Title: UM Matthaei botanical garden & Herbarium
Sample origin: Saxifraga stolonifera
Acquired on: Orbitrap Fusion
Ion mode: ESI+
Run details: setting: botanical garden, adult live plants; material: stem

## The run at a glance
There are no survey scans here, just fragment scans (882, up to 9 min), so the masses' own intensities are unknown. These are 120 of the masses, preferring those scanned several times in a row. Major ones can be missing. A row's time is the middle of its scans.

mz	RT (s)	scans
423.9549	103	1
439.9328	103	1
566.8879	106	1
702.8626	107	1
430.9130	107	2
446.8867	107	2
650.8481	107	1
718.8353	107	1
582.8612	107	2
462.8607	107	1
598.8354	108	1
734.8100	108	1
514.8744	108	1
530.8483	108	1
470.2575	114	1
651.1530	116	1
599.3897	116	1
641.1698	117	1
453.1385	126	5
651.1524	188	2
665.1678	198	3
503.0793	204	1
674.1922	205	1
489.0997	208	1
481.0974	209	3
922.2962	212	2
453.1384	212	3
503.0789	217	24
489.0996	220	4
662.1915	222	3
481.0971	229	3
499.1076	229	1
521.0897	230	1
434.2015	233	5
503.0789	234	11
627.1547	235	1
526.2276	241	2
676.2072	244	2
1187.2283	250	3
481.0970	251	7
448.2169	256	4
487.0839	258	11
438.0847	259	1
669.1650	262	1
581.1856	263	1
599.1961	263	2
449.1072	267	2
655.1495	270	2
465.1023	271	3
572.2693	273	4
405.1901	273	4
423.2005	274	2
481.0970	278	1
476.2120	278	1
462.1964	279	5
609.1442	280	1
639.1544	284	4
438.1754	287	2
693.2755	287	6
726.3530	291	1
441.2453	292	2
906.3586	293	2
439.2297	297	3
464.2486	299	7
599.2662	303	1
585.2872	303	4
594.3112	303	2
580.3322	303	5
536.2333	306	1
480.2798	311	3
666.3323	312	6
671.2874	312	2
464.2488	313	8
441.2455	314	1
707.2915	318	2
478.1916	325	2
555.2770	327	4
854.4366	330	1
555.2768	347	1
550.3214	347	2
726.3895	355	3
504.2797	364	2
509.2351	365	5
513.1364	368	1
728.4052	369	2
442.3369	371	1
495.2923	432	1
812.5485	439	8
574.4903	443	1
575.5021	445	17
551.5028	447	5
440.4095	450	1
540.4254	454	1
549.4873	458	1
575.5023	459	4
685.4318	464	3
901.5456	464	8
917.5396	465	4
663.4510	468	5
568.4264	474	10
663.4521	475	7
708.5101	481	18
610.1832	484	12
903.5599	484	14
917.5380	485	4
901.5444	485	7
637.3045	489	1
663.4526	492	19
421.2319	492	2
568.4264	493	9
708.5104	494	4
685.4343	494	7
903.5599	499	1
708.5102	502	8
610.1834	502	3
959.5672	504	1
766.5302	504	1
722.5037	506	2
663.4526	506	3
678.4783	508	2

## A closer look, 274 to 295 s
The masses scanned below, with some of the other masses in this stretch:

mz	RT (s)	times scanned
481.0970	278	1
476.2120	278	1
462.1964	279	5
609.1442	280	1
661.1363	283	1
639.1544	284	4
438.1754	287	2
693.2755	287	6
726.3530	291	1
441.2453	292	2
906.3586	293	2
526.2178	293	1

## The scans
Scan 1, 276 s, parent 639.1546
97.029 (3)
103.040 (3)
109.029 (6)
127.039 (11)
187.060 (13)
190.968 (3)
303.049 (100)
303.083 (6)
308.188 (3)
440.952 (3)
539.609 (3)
Likely formula C28H30O17 ([M+H]+, ion C28H31O17+). Class: Flavonoids.
Annotated peaks: 109.029 C6H5O2+ | 127.039 C6H7O3+ | 187.060 C8H11O5+ | 303.049 C15H11O7+

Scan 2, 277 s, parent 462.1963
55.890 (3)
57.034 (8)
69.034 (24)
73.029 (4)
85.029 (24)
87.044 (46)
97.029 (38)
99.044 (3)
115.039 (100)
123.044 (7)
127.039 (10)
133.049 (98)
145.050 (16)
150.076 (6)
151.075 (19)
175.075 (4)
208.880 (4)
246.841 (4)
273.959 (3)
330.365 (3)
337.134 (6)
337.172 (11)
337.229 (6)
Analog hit: Darendoside A | OCC1OC(OCCc2ccc(O)cc2)C(OC2OCC(O)(CO)C2O)C(O)C1O | [M+NH4]+ | delta +12.0000 | +C. That gives C20H28O11 ([M+NH4]+). The formula is firmer than the structure.
Annotated peaks: 57.034 C3H5O+ | 69.034 C4H5O+ | 73.029 C3H5O2+ | 85.029 C4H5O2+ | 87.044 C4H7O2+ | 97.029 C5H5O2+ | 99.044 C5H7O2+ | 115.039 C5H7O3+ | 123.044 C7H7O2+ | 127.039 C6H7O3+ | 133.049 C5H9O4+ | 145.050 C6H9O4+ | 150.076 C5H12NO4+ | 175.075 C11H11O2+

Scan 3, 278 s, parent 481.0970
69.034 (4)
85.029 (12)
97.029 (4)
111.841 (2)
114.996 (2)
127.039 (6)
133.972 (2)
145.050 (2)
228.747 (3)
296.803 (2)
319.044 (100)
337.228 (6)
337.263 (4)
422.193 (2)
Neutral formula C21H20O13 ([M+H]+); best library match Myricetin-3-O-galactoside, SMILES O=c1c(OC2OC(CO)C(O)C(O)C2O)c(-c2cc(O)c(O)c(O)c2)oc2cc(O)cc(O)c12. A positional isomer or stereoisomer could give the same spectrum. Class: Phenylpropanoids and polyketides / Flavonoids.
Annotated peaks: 85.029 C4H5O2+ | 97.029 C5H5O2+ | 127.039 C6H7O3+ | 145.050 C6H9O4+ | 319.044 C15H11O8+ (loss of C6H10O5)

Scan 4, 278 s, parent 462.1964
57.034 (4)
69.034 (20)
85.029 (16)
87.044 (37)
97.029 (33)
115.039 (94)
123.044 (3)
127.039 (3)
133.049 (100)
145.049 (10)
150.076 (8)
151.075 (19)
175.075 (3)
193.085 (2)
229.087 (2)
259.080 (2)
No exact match. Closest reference: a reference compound, CC(C)=CCc1cc(OC2OC(COC3OCC(O)(CO)C3O)C(O)C(O)C2O)ccc1O ([M+NH4]+ 490.2283), shifted by -28.0313 (-C2H4). So [M+NH4]+ of C20H28O11. Treat the relationship as a lead only.
Annotated peaks: 57.034 C3H5O+ | 69.034 C4H5O+ | 85.029 C4H5O2+ | 87.044 C4H7O2+ | 97.029 C5H5O2+ | 115.039 C5H7O3+ | 123.044 C7H7O2+ | 127.039 C6H7O3+ | 133.049 C5H9O4+ | 145.049 C6H9O4+ | 150.076 C5H12NO4+ | 151.075 C9H11O2+ | 175.075 C11H11O2+ | 193.085 C11H13O3+ | 229.087 C14H13O3+

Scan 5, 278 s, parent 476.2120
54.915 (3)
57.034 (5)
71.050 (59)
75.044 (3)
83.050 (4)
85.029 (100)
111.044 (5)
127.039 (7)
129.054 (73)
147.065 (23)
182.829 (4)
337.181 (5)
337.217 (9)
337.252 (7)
Tentatively C=CCc1ccc(OC2OC(COC3OC(C)C(O)C(O)C3O)C(O)C(O)C2O)c(O)c1 or a related isomer (C21H30O11, [M+NH4]+). Class: Organooxygen compounds.
Annotated peaks: 57.034 C3H5O+ | 71.050 C4H7O+ | 83.050 C5H7O+ | 85.029 C4H5O2+ | 111.044 C6H7O2+ | 127.039 C6H7O3+ | 129.054 C6H9O3+ | 147.065 C6H11O4+
Structure candidates for C21H30O11 [M+NH4]+, most likely first: 11% C=CCc1ccc(OC2OC(COC3OC(C)C(O)C(O)C3O)C(O)C(O)C2O)c(O)c1 | 7% C=CCc1ccc(O)c(OC2OC(COC3OC(C)C(O)C(O)C3O)C(O)C(O)C2O)c1 | 82% not listed

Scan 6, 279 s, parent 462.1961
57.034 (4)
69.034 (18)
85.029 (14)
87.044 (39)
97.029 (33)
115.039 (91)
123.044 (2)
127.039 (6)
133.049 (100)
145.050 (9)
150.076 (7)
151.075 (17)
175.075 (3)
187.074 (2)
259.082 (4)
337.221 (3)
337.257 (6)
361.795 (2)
Level 3: related to the [M+NH4]+ ion of a known compound, CC(C)=CCc1cc(OC2OC(COC3OCC(O)(CO)C3O)C(O)C(O)C2O)ccc1O, with -C2H4 (-28.0313 Da). Formula C20H28O11, [M+NH4]+. Treat the relationship as a lead only.
Annotated peaks: 57.034 C3H5O+ | 69.034 C4H5O+ | 85.029 C4H5O2+ | 87.044 C4H7O2+ | 97.029 C5H5O2+ | 115.039 C5H7O3+ | 123.044 C7H7O2+ | 127.039 C6H7O3+ | 133.049 C5H9O4+ | 145.050 C6H9O4+ | 150.076 C5H12NO4+ | 151.075 C9H11O2+ | 175.075 C11H11O2+ | 259.082 C11H15O7+

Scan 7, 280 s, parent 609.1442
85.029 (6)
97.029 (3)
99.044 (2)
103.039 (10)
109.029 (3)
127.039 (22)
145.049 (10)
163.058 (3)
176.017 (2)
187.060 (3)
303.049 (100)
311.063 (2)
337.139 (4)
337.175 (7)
Tentatively CC(O)(CC(=O)O)CC(=O)OCC1OC(Oc2c(-c3ccc(O)c(O)c3)oc3cc(O)cc(O)c3c2=O)C(O)C(O)C1O or a related isomer (C27H28O16, [M+H]+).
Annotated peaks: 85.029 C4H5O2+ | 103.039 C4H7O3+ | 127.039 C6H7O3+ | 145.049 C6H9O4+ | 303.049 C15H11O7+
Structure candidates for C27H28O16 [M+H]+, most likely first: 34% CC(O)(CC(=O)O)CC(=O)OCC1OC(Oc2c(-c3ccc(O)c(O)c3)oc3cc(O)cc(O)c3c2=O)C(O)C(O)C1O | 66% not listed

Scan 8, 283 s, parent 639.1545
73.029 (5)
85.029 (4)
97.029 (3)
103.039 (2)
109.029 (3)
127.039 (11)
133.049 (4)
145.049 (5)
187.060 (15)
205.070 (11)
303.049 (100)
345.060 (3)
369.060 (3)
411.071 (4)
Likely formula C28H30O17 ([M+H]+, ion C28H31O17+). Class: Flavonoids.
Annotated peaks: 73.029 C3H5O2+ | 127.039 C6H7O3+ | 145.049 C6H9O4+ | 187.060 C8H11O5+ | 205.070 C8H13O6+ | 303.049 C15H11O7+ | 411.071 C21H15O9+
Structure candidates for C28H30O17 [M+H]+, most likely first: 15% CC(=O)OCC1OC(Oc2c(-c3ccc(O)c(O)c3)oc3cc(O)cc(O)c3c2=O)C(OC2OCC(O)C(O)C2O)C(O)C1O (in silico) | 85% not listed

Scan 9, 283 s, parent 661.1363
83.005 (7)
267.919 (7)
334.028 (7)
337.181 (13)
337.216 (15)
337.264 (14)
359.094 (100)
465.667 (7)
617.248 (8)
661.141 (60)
Elutes with scan 1, and together they fit one molecule, C28H30O17, as [M+H]+ there and [M+Na]+ here. Going by this scan only: The ion is C30H29O17+. A better scan would help confirm this.

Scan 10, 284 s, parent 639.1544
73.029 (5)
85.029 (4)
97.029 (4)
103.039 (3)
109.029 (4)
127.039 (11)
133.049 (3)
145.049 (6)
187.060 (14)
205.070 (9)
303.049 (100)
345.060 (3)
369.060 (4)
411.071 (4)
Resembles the [M+H]+ spectrum of a known compound (O=c1c(OC2OC(CO)C(OC3OC(CO)C(O)C(O)C3O)C(O)C2O)c(-c2ccc(O)c(O)c2)oc2cc(O)cc(O)c12, m/z 627.1556); the precursor differs by +C. Formula C28H30O17, [M+H]+. The formula is firmer than the structure.
Annotated peaks: 73.029 C3H5O2+ | 85.029 C4H5O2+ | 97.029 C5H5O2+ | 103.039 C4H7O3+ | 109.029 C6H5O2+ | 127.039 C6H7O3+ | 145.049 C6H9O4+ | 303.049 C15H11O7+

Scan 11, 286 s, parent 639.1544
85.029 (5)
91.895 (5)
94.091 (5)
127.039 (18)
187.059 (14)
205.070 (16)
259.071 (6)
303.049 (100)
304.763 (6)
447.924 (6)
Likely formula C28H30O17 ([M+H]+, ion C28H31O17+). Class: Flavonoids.
Annotated peaks: 85.029 C4H5O2+ | 127.039 C6H7O3+ | 205.070 C8H13O6+ | 303.049 C15H11O7+

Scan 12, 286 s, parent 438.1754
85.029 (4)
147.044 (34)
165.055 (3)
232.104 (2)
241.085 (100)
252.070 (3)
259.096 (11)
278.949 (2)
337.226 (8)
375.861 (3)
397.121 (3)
Likely formula C21H24O9 ([M+NH4]+, ion C21H28NO9+).
Annotated peaks: 147.044 C9H7O2+ | 241.085 C15H13O3+ (loss of C6H15NO6) | 259.096 C15H15O4+ (loss of C6H13NO5)

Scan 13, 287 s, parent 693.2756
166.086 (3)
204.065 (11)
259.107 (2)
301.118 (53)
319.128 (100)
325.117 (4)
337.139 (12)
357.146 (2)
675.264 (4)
Likely formula C35H40N4O11 ([M+H]+, ion C35H41N4O11+). Class: Tetrapyrroles and derivatives.
Annotated peaks: 204.065 C11H10NO3+ | 301.118 C16H17N2O4+ | 319.128 C16H19N2O5+ | 325.117 C18H17N2O4+ | 337.139 C16H21N2O6+
Structure candidates for C35H40N4O11 [M+H]+, most likely first: 11% COC(=O)C1C(=O)c2c([nH]c(Cc3[nH]c(C=O)c(C)c3CCO)c2C)C1c1[nH]c(C=C2NC(=O)C(C(O)CO)=C2CO)c(C)c1CCC(=O)O (in silico) | 89% not listed

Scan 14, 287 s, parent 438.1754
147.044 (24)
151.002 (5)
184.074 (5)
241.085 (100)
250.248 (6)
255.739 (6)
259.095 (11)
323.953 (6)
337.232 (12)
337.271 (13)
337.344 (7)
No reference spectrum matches. Formula candidates: C19H29NNaO9+ 0.09.

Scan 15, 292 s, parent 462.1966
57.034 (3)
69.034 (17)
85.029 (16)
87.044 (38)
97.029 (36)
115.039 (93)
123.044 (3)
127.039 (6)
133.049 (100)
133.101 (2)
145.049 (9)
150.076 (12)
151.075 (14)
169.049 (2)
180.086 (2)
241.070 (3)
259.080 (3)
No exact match. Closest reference: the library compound, CC(C)=CCc1cc(OC2OC(COC3OCC(O)(CO)C3O)C(O)C(O)C2O)ccc1O ([M+NH4]+ 490.2283), shifted by -28.0313 (-C2H4). Formula C20H28O11, [M+NH4]+. The formula is firmer than the structure.
Annotated peaks: 57.034 C3H5O+ | 69.034 C4H5O+ | 85.029 C4H5O2+ | 87.044 C4H7O2+ | 97.029 C5H5O2+ | 115.039 C5H7O3+ | 123.044 C7H7O2+ | 127.039 C6H7O3+ | 133.049 C5H9O4+ | 145.049 C6H9O4+ | 150.076 C5H12NO4+ | 151.075 C9H11O2+ | 169.049 C8H9O4+ | 241.070 C11H13O6+ | 259.080 C11H15O7+

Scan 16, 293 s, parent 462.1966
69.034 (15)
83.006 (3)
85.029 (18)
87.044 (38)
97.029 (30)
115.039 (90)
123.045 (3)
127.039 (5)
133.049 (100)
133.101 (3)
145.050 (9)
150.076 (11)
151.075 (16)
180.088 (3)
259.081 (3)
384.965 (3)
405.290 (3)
Likely formula C20H28O11 ([M+NH4]+, ion C20H32NO11+). Class: Organooxygen compounds.
Annotated peaks: 69.034 C4H5O+ | 85.029 C4H5O2+ | 87.044 C4H7O2+ | 97.029 C5H5O2+ | 115.039 C5H7O3+ | 127.039 C6H7O3+ | 133.049 C5H9O4+ | 145.050 C6H9O4+ | 150.076 C5H12NO4+ | 151.075 C9H11O2+

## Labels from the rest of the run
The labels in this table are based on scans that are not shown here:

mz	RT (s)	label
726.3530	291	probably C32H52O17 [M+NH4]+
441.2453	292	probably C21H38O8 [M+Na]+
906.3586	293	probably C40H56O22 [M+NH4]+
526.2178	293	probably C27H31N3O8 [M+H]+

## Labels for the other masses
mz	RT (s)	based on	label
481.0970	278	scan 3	putatively Myricetin-3-O-galactoside or an isomer, C21H20O13 [M+H]+
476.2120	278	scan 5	tentatively C=CCc1ccc(OC2OC(COC3OC(C)C(O)C(O)C3O)C(O)C(O)C2O)c(O)c1 or an isomer, C21H30O11 [M+NH4]+
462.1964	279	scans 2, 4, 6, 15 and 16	probably C20H28O11 [M+NH4]+
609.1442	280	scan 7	tentatively CC(O)(CC(=O)O)CC(=O)OCC1OC(Oc2c(-c3ccc(O)c(O)c3)oc3cc(O)cc(O)c3c2=O)C(O)C(O)C1O or an isomer, C27H28O16 [M+H]+
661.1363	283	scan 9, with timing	probably C30H29O17+, though it may just be [M+Na]+ of the molecule that gives 639.1544 (C28H30O17)
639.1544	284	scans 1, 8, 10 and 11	probably C28H30O17 [M+H]+
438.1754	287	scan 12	probably C21H24O9 [M+NH4]+
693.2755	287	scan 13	probably C35H40N4O11 [M+H]+